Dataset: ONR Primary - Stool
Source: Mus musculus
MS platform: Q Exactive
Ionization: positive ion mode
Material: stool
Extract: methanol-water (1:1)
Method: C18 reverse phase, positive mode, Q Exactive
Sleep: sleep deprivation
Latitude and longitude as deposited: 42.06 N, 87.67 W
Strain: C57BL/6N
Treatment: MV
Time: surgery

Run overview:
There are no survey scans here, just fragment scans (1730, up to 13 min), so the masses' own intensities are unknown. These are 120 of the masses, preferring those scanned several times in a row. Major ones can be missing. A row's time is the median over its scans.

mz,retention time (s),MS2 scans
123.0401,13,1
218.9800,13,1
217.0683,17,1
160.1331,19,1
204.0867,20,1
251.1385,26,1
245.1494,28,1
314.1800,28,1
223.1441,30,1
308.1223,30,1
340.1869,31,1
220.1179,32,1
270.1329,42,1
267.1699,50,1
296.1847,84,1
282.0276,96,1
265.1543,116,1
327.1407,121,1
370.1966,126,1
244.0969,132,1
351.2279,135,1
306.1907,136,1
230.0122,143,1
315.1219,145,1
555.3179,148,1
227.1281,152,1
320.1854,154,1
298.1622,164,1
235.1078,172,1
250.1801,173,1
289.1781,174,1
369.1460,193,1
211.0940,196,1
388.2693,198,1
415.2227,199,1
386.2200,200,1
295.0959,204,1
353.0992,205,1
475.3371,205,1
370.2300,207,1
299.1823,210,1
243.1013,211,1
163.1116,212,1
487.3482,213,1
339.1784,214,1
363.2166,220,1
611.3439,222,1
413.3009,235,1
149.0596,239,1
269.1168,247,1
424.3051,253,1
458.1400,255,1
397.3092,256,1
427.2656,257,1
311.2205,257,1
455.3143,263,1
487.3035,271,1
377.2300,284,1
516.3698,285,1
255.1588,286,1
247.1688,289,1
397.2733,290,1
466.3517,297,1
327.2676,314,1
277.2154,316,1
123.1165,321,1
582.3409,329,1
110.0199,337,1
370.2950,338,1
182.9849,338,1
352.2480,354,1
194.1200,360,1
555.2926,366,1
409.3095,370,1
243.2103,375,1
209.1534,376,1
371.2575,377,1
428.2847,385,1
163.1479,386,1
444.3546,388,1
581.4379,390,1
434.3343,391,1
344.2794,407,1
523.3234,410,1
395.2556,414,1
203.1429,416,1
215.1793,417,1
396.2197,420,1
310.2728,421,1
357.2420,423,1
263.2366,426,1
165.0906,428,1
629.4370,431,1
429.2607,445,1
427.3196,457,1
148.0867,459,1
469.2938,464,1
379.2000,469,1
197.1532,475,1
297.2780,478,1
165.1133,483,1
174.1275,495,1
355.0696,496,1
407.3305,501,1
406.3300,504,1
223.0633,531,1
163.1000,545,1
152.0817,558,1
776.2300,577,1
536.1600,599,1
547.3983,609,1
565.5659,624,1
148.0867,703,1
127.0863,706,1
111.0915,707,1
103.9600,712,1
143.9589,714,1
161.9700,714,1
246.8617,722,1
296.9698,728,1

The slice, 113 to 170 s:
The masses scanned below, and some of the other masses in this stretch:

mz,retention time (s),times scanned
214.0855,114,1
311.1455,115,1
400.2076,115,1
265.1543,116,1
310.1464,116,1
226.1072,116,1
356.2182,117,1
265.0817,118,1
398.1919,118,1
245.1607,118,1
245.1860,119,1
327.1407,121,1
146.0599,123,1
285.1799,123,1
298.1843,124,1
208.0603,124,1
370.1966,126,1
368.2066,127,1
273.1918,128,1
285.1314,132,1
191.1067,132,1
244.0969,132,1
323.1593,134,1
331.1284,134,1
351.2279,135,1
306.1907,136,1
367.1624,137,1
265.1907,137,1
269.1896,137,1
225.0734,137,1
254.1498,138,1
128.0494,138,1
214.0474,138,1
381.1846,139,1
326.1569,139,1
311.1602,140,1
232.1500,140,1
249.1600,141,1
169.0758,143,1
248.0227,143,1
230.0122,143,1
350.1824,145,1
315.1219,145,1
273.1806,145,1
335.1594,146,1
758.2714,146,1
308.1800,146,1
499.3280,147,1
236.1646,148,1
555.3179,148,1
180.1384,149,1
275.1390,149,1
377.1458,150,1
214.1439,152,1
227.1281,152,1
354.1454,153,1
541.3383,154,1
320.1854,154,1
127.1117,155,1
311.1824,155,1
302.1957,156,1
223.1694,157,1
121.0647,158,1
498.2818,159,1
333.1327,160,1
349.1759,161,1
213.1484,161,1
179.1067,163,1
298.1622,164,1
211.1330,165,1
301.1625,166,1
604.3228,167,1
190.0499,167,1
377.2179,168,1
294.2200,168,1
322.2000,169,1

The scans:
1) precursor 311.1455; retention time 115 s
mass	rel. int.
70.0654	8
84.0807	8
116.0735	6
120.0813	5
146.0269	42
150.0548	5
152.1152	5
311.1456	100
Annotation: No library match. Formula: undetermined. Low-mass fragments fit 84.0807 C5H10N+, 70.0654 C4H8N+.

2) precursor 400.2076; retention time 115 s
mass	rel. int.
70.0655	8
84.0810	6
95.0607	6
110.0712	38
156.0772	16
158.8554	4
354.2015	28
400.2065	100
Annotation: Best ion formula, uncertain: C18H30N3O7+. Another ion of the same compound would help confirm this.
Fragment ions:
- m/z 70.0655 C4H8N+
- m/z 84.0810 C5H10N+
- m/z 95.0607 C5H7N2+
- m/z 110.0712 C5H8N3+
- m/z 156.0772 C6H10N3O2+
- m/z 354.2015 C17H28N3O5+ (CH2O2 lost)
- m/z 400.2065 C18H30N3O7+ precursor

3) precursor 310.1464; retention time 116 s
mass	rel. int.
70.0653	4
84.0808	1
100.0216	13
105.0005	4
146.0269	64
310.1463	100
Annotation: Best ion formula, uncertain: C16H24NO3S+. A better scan would help confirm this.
Fragment ions:
- m/z 70.0653 C4H8N+
- m/z 100.0216 C4H6NS+
- m/z 105.0005 C3H5O2S+
- m/z 146.0269 C5H8NO2S+ (C11H16O lost)
- m/z 310.1463 C16H24NO3S+ precursor
Chance of each structure for C16H23NO3S [M+H]+:
- CCC(C)(C)c1ccc(OCC2NC(C(=O)O)CS2)cc1, p=25%
- Cc1ccc(C(C)(C)C)c(OCC2NC(C(=O)O)CS2)c1, p=4%
- something else, p=71%

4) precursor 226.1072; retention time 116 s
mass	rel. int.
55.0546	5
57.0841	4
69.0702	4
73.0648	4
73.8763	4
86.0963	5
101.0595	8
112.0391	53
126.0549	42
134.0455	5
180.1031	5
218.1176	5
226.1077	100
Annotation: Best ion formula, uncertain: C11H16NO4+. A better scan would help confirm this.
Fragment ions:
- m/z 55.0546 C4H7+ (C7H9NO4 lost)
- m/z 69.0702 C5H9+ (C6H7NO4 lost)
- m/z 73.0648 C4H9O+ (C7H7NO3 lost)
- m/z 86.0963 C5H12N+ (C6H4O4 lost)
- m/z 101.0595 C5H9O2+ (C6H7NO2 lost)
- m/z 112.0391 C5H6NO2+ (C6H10O2 lost)
- m/z 126.0549 C6H8NO2+ (C5H8O2 lost)
- m/z 134.0455 C4H8NO4+ (C7H8 lost)
- m/z 226.1077 C11H16NO4+ precursor

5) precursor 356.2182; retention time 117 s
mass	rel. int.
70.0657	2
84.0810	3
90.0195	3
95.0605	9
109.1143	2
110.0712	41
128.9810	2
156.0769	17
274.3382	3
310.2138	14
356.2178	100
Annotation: Ion C17H30N3O5+, likely [M+H]+ of C17H29N3O5; structure open.
Fragment ions:
- m/z 70.0657 C4H8N+
- m/z 84.0810 C5H10N+
- m/z 90.0195 C2H4NO3+
- m/z 95.0605 C5H7N2+
- m/z 110.0712 C5H8N3+
- m/z 128.9810 C4HO5+
- m/z 156.0769 C6H10N3O2+
- m/z 356.2178 C17H30N3O5+ precursor

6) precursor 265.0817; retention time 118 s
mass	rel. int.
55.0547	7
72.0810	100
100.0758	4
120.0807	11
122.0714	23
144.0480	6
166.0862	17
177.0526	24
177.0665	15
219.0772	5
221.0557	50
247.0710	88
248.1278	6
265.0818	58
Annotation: Best ion formula, uncertain: C12H13N2O5+.
Fragment ions:
- m/z 55.0547 C4H7+
- m/z 120.0807 C8H10N+ (C4H3NO5 lost)
- m/z 166.0862 C9H12NO2+ (C3HNO3 lost)
- m/z 177.0665 C9H9N2O2+ (C3H4O3 lost)
- m/z 219.0772 C11H11N2O3+ (CH2O2 lost)
- m/z 221.0557 C10H9N2O4+ (C2H4O lost)
- m/z 247.0710 C12H11N2O4+ (H2O lost)
- m/z 265.0818 C12H13N2O5+ precursor

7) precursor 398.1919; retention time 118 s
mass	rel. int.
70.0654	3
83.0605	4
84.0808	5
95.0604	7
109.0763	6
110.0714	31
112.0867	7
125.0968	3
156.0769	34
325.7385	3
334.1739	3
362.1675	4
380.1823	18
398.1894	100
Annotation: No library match. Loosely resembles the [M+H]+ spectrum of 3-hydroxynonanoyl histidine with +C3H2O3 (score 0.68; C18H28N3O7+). Tentative formulas, best first: C18H28N3O7+ 0.86. Top candidate: [M+H]+ of C18H27N3O7. If C18H28N3O7+: assigned ions: 380.1823 C18H26N3O6+, 156.0769 C6H10N3O2+, 125.0968 C8H13O+, 112.0867 C5H10N3+, 110.0714 C5H8N3+, 109.0763 C6H9N2+, 95.0604 C5H7N2+, 84.0808 C5H10N+, 83.0605 C4H7N2+, 70.0654 C4H8N+. Losses from the precursor: H2O to 380.1823.

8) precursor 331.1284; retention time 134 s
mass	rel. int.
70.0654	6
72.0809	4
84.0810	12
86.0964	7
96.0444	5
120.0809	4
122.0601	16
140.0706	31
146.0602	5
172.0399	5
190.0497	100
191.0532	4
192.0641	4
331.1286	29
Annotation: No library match. Tentative formulas, best first: C17H19N2O5+ 0.87. Top candidate: [M+H]+ of C17H18N2O5. If C17H19N2O5+: assigned ions: 190.0497 C10H8NO3+, 172.0399 C10H6NO2+, 146.0602 C9H8NO+, 140.0706 C7H10NO2+, 122.0601 C7H8NO+, 120.0809 C8H10N+, 96.0444 C5H6NO+, 86.0964 C5H12N+, 84.0810 C5H10N+, 72.0809 C4H10N+, 70.0654 C4H8N+.

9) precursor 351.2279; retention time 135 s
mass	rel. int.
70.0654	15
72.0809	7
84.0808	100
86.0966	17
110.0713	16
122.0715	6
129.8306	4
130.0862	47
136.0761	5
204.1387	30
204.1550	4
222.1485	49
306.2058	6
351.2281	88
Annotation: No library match. Tentative formulas, best first: C19H31N2O4+ 0.61. Top candidate: [M+H]+ of C19H30N2O4. If C19H31N2O4+: fragment formulas: 306.2058 C18H28NO3+, 222.1485 C13H20NO2+, 204.1387 C13H18NO+, 136.0761 C8H10NO+, 130.0862 C6H12NO2+, 86.0966 C5H12N+, 84.0808 C5H10N+, 72.0809 C4H10N+, 70.0654 C4H8N+.

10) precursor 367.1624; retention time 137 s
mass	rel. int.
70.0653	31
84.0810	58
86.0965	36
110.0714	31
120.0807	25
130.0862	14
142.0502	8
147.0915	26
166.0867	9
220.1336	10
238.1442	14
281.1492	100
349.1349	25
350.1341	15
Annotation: Best ion formula, uncertain: C16H23N4O6+. A better scan would help confirm this.
Fragment ions:
- m/z 70.0653 C4H8N+
- m/z 84.0810 C5H10N+
- m/z 86.0965 C5H12N+
- m/z 110.0714 C5H8N3+
- m/z 120.0807 C8H10N+
- m/z 130.0862 C6H12NO2+
- m/z 142.0502 C6H8NO3+
- m/z 147.0915 C9H11N2+
- m/z 166.0867 C9H12NO2+
- m/z 220.1336 C13H18NO2+ (C3H5N3O4 lost)
- m/z 238.1442 C13H20NO3+ (C3H3N3O3 lost)
- m/z 281.1492 C14H21N2O4+ (C2H2N2O2 lost)
- m/z 350.1341 C16H20N3O6+ (NH3 lost)

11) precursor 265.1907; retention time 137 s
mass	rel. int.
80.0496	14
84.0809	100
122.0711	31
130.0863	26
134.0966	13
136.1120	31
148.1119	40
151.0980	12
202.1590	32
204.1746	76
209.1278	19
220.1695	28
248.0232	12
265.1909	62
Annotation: Best ion formula, uncertain: C15H25N2O2+. Class: Carboxylic acids and derivatives.
Fragment ions:
- m/z 80.0496 C5H6N+ (C10H19NO2 lost)
- m/z 84.0809 C5H10N+ (C10H15NO2 lost)
- m/z 130.0863 C6H12NO2+ (C9H13N lost)
- m/z 134.0966 C9H12N+ (C6H13NO2 lost)
- m/z 136.1120 C9H14N+ (C6H11NO2 lost)
- m/z 148.1119 C10H14N+ (C5H11NO2 lost)
- m/z 202.1590 C14H20N+ (CH5NO2 lost)
- m/z 204.1746 C14H22N+ (CH3NO2 lost)
- m/z 209.1278 C11H17N2O2+ (C4H8 lost)
- m/z 220.1695 C14H22NO+ (CH3NO lost)
- m/z 265.1909 C15H25N2O2+ precursor

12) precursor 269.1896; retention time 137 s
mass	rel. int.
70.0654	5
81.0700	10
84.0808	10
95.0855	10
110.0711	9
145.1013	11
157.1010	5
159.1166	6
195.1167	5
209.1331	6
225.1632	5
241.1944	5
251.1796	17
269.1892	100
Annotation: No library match. Formula: undetermined. Losses from the precursor: H2O to 251.1796, CO to 241.1944. Low-mass fragments fit 159.1166 C12H15+, 157.1010 C12H13+, 145.1013 C11H13+, 95.0855 C7H11+, 81.0700 C6H9+.

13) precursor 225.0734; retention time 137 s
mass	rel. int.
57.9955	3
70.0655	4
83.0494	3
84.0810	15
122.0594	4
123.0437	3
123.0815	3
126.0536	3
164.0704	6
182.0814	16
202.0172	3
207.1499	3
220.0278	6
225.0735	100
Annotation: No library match. Formula: undetermined. Low-mass fragments fit 123.0437 C7H7O2+, 83.0494 C5H7O+, 70.0655 C4H8N+.

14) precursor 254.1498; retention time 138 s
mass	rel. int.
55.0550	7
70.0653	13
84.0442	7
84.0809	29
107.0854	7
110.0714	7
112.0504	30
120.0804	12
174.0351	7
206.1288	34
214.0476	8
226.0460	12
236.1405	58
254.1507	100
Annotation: Best ion formula, uncertain: C12H20N3O3+.
Fragment ions:
- m/z 55.0550 C4H7+ (C8H13N3O3 lost)
- m/z 70.0653 C4H8N+ (C8H12N2O3 lost)
- m/z 84.0442 C4H6NO+ (C8H14N2O2 lost)
- m/z 84.0809 C5H10N+ (C7H10N2O3 lost)
- m/z 107.0854 C8H11+ (C4H9N3O3 lost)
- m/z 110.0714 C5H8N3+ (C7H12O3 lost)
- m/z 112.0504 C4H6N3O+ (C8H14O2 lost)
- m/z 120.0804 C8H10N+ (C4H10N2O3 lost)
- m/z 206.1288 C11H16N3O+ (CH4O2 lost)
- m/z 254.1507 C12H20N3O3+ precursor

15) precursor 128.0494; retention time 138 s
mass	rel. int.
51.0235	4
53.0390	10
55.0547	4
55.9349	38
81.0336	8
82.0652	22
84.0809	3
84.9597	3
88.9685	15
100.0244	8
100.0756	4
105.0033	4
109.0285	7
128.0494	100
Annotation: The ion is C9H6N+. Another ion of the same compound would help confirm this.

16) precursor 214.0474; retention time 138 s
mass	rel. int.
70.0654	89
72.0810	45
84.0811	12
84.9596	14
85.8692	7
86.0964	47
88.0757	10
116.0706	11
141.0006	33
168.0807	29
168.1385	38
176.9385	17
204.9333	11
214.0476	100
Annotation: Best ion formula, uncertain: C10H9NNaO3+. Another ion of the same compound would help confirm this. Much of the strong signal is not assigned to this ion.

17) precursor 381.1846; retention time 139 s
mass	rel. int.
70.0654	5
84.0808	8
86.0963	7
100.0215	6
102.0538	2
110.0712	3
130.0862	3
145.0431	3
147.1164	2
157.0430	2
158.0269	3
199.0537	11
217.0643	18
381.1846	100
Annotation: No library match. Tentative formulas, best first: C19H29N2O4S+ 0.12. Low-mass fragments fit 147.1164 C11H15+, 130.0862 C6H12NO2+, 110.0712 C5H8N3+, 86.0963 C5H12N+, 84.0808 C5H10N+, 70.0654 C4H8N+.

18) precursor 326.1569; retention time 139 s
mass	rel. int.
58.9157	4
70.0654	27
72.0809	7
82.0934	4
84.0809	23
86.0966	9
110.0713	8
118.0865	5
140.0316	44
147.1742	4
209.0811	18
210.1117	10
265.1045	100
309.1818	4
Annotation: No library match. Tentative formulas, best first: C14H25NNaO6+ 0.25. Low-mass fragments fit 110.0713 C5H8N3+, 86.0966 C5H12N+, 84.0809 C5H10N+, 72.0809 C4H10N+, 70.0654 C4H8N+.

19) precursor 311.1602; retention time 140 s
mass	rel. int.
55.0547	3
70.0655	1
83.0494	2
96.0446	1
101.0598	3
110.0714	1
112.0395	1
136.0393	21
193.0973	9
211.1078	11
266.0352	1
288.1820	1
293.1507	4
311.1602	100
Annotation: Best ion formula, uncertain: C15H23N2O5+. A better scan would help confirm this.
Fragment ions:
- m/z 55.0547 C4H7+
- m/z 70.0655 C4H8N+
- m/z 83.0494 C5H7O+
- m/z 96.0446 C5H6NO+
- m/z 101.0598 C5H9O2+
- m/z 112.0395 C5H6NO2+ (C10H17NO3 lost)
- m/z 136.0393 C7H6NO2+ (C8H17NO3 lost)
- m/z 193.0973 C10H13N2O2+ (C5H10O3 lost)
- m/z 211.1078 C10H15N2O3+ (C5H8O2 lost)
- m/z 311.1602 C15H23N2O5+ precursor

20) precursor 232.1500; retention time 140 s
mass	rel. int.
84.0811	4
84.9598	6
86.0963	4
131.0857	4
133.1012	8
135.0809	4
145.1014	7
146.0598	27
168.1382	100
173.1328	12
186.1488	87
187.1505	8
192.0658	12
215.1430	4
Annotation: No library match. Formula: undetermined.

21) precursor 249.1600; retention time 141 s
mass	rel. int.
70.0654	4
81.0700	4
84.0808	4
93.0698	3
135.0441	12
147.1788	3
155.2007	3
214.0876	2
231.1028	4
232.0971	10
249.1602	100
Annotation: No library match. Formula: undetermined. Low-mass fragments fit 93.0698 C7H9+, 84.0808 C5H10N+, 81.0700 C6H9+, 70.0654 C4H8N+.

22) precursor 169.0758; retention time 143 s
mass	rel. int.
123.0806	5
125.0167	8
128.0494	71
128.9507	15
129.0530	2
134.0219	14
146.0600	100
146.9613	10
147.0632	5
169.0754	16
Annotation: Reads as calcium adduct ion (CaC5H13N4+).

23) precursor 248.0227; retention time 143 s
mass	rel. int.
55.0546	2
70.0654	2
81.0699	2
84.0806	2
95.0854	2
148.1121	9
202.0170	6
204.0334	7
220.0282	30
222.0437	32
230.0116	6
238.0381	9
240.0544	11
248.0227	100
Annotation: Reads as calcium adduct ion (CaC10H10NO4+).

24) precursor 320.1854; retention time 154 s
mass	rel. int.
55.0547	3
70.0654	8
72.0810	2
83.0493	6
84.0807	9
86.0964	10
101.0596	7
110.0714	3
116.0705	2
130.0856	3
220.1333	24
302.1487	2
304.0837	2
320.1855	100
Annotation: Best ion formula, uncertain: C18H26NO4+. A better scan would help confirm this.
Fragment ions:
- m/z 55.0547 C4H7+
- m/z 70.0654 C4H8N+
- m/z 72.0810 C4H10N+
- m/z 83.0493 C5H7O+
- m/z 84.0807 C5H10N+
- m/z 86.0964 C5H12N+
- m/z 101.0596 C5H9O2+
- m/z 116.0705 C5H10NO2+
- m/z 130.0856 C6H12NO2+ (C12H14O2 lost)
- m/z 220.1333 C13H18NO2+ (C5H8O2 lost)
- m/z 320.1855 C18H26NO4+ precursor
Chance of each structure for C18H25NO4 [M+H]+:
- CC(C)(C)OC(=O)N1CCCCC1C12CC=CCC1=CC(=O)O2, p=5%
- CC(C)(C)OC(=O)N1CCCCC1C12CCC=CC1=CC(=O)O2, p=5%
- Cc1ccc2c(c1CC1CCCN1C(=O)OC(C)(C)C)OCO2, p=4%
- something else, p=86%

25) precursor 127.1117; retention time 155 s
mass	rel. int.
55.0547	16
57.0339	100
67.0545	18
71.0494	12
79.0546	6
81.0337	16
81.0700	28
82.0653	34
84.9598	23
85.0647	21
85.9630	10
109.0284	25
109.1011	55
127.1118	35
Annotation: The ion is C8H15O+. Another ion of the same compound would help confirm this.
Fragment ions:
- m/z 55.0547 C4H7+ (C4H8O lost)
- m/z 57.0339 C3H5O+ (C5H10 lost)
- m/z 67.0545 C5H7+ (C3H8O lost)
- m/z 71.0494 C4H7O+ (C4H8 lost)
- m/z 79.0546 C6H7+
- m/z 81.0700 C6H9+ (C2H6O lost)
- m/z 85.0647 C5H9O+ (C3H6 lost)
- m/z 109.1011 C8H13+ (H2O lost)
- m/z 127.1118 C8H15O+ precursor

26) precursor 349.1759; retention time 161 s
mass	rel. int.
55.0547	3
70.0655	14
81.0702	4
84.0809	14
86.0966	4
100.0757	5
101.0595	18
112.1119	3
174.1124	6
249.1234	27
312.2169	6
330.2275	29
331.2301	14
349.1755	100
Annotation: Best ion formula, uncertain: C18H25N2O5+. The call may need more than this one scan.
Fragment ions:
- m/z 55.0547 C4H7+
- m/z 70.0655 C4H8N+
- m/z 81.0702 C6H9+
- m/z 84.0809 C5H10N+
- m/z 86.0966 C5H12N+
- m/z 100.0757 C5H10NO+
- m/z 101.0595 C5H9O2+
- m/z 112.1119 C7H14N+
- m/z 174.1124 C8H16NO3+ (C10H9NO2 lost)
- m/z 249.1234 C13H17N2O3+ (C5H8O2 lost)
- m/z 349.1755 C18H25N2O5+ precursor

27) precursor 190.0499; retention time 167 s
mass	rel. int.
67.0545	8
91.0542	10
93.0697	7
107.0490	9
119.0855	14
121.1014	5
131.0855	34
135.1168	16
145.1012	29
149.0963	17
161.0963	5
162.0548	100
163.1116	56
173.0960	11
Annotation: Ion C10H8NO3+, likely [M+H]+ of C10H7NO3; structure open. Much of the strong signal is not assigned to this ion.

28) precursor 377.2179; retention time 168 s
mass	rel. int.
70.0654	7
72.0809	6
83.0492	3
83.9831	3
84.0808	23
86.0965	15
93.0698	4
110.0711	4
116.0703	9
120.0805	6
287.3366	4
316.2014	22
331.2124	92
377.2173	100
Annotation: Formula only (level 4): C19H28N4O4, [M+H]+.
Fragment ions:
- m/z 70.0654 C4H8N+
- m/z 72.0809 C4H10N+
- m/z 84.0808 C5H10N+
- m/z 86.0965 C5H12N+
- m/z 93.0698 C7H9+
- m/z 110.0711 C5H8N3+
- m/z 116.0703 C5H10NO2+
- m/z 120.0805 C8H10N+
- m/z 316.2014 C18H26N3O2+ (CH3NO2 lost)
- m/z 331.2124 C18H27N4O2+ (CH2O2 lost)
- m/z 377.2173 C19H29N4O4+ precursor

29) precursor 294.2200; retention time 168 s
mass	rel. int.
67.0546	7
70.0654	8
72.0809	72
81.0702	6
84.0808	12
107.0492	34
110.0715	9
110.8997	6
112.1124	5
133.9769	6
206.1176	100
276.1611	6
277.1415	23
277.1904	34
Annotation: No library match. Formula: undetermined. Low-mass fragments fit 112.1124 C7H14N+, 84.0808 C5H10N+, 81.0702 C6H9+, 72.0809 C4H10N+, 70.0654 C4H8N+, 67.0546 C5H7+.

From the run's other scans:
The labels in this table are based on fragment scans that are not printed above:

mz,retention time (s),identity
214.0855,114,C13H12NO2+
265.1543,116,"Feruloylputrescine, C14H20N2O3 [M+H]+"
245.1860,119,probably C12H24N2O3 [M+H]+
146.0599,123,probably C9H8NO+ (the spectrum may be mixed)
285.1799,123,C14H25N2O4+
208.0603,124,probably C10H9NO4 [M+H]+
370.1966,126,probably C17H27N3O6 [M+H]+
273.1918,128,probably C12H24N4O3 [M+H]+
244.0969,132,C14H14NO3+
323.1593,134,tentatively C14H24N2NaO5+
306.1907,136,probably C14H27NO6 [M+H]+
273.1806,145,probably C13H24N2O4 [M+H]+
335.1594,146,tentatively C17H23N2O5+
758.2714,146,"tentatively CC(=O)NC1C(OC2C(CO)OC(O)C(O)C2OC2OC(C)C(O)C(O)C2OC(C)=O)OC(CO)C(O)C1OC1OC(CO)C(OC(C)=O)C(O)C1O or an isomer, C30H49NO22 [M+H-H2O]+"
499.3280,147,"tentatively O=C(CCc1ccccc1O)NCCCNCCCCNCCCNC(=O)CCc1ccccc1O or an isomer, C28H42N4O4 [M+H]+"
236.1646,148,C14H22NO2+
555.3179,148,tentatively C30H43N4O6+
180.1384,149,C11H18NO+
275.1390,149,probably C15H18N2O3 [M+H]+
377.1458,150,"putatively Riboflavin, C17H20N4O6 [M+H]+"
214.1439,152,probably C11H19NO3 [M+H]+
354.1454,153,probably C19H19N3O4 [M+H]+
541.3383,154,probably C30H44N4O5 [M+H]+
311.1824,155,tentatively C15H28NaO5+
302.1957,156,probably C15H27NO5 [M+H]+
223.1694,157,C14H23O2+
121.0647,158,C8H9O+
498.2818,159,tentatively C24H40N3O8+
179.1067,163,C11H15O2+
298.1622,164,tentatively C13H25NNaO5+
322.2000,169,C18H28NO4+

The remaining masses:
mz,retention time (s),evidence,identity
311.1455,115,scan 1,not assigned
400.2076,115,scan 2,tentatively C18H30N3O7+
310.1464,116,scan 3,tentatively C16H24NO3S+
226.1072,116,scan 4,tentatively C11H16NO4+
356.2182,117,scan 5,probably C17H29N3O5 [M+H]+
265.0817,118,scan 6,tentatively C12H13N2O5+
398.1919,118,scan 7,not assigned
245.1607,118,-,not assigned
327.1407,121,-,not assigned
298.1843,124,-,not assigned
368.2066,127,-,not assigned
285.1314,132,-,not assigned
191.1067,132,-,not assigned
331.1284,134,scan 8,not assigned
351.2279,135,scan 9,not assigned
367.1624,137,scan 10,tentatively C16H23N4O6+
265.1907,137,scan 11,tentatively C15H25N2O2+
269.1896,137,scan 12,not assigned
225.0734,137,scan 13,not assigned
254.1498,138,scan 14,tentatively C12H20N3O3+
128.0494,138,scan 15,probably C9H6N+
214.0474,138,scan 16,tentatively C10H9NNaO3+ (the spectrum may be mixed)
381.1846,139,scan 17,not assigned
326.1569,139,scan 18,not assigned
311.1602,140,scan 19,tentatively C15H23N2O5+
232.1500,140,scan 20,not assigned
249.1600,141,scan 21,not assigned
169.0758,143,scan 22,probably a calcium adduct ion
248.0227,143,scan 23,probably a calcium adduct ion
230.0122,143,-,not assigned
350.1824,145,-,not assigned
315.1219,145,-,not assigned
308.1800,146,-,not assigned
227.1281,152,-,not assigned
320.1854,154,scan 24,tentatively C18H26NO4+
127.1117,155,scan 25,probably C8H15O+
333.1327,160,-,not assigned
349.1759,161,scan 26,tentatively C18H25N2O5+
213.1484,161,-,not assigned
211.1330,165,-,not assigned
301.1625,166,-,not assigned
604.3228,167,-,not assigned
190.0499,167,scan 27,probably C10H7NO3 [M+H]+ (the spectrum may be mixed)
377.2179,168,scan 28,probably C19H28N4O4 [M+H]+
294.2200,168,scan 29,not assigned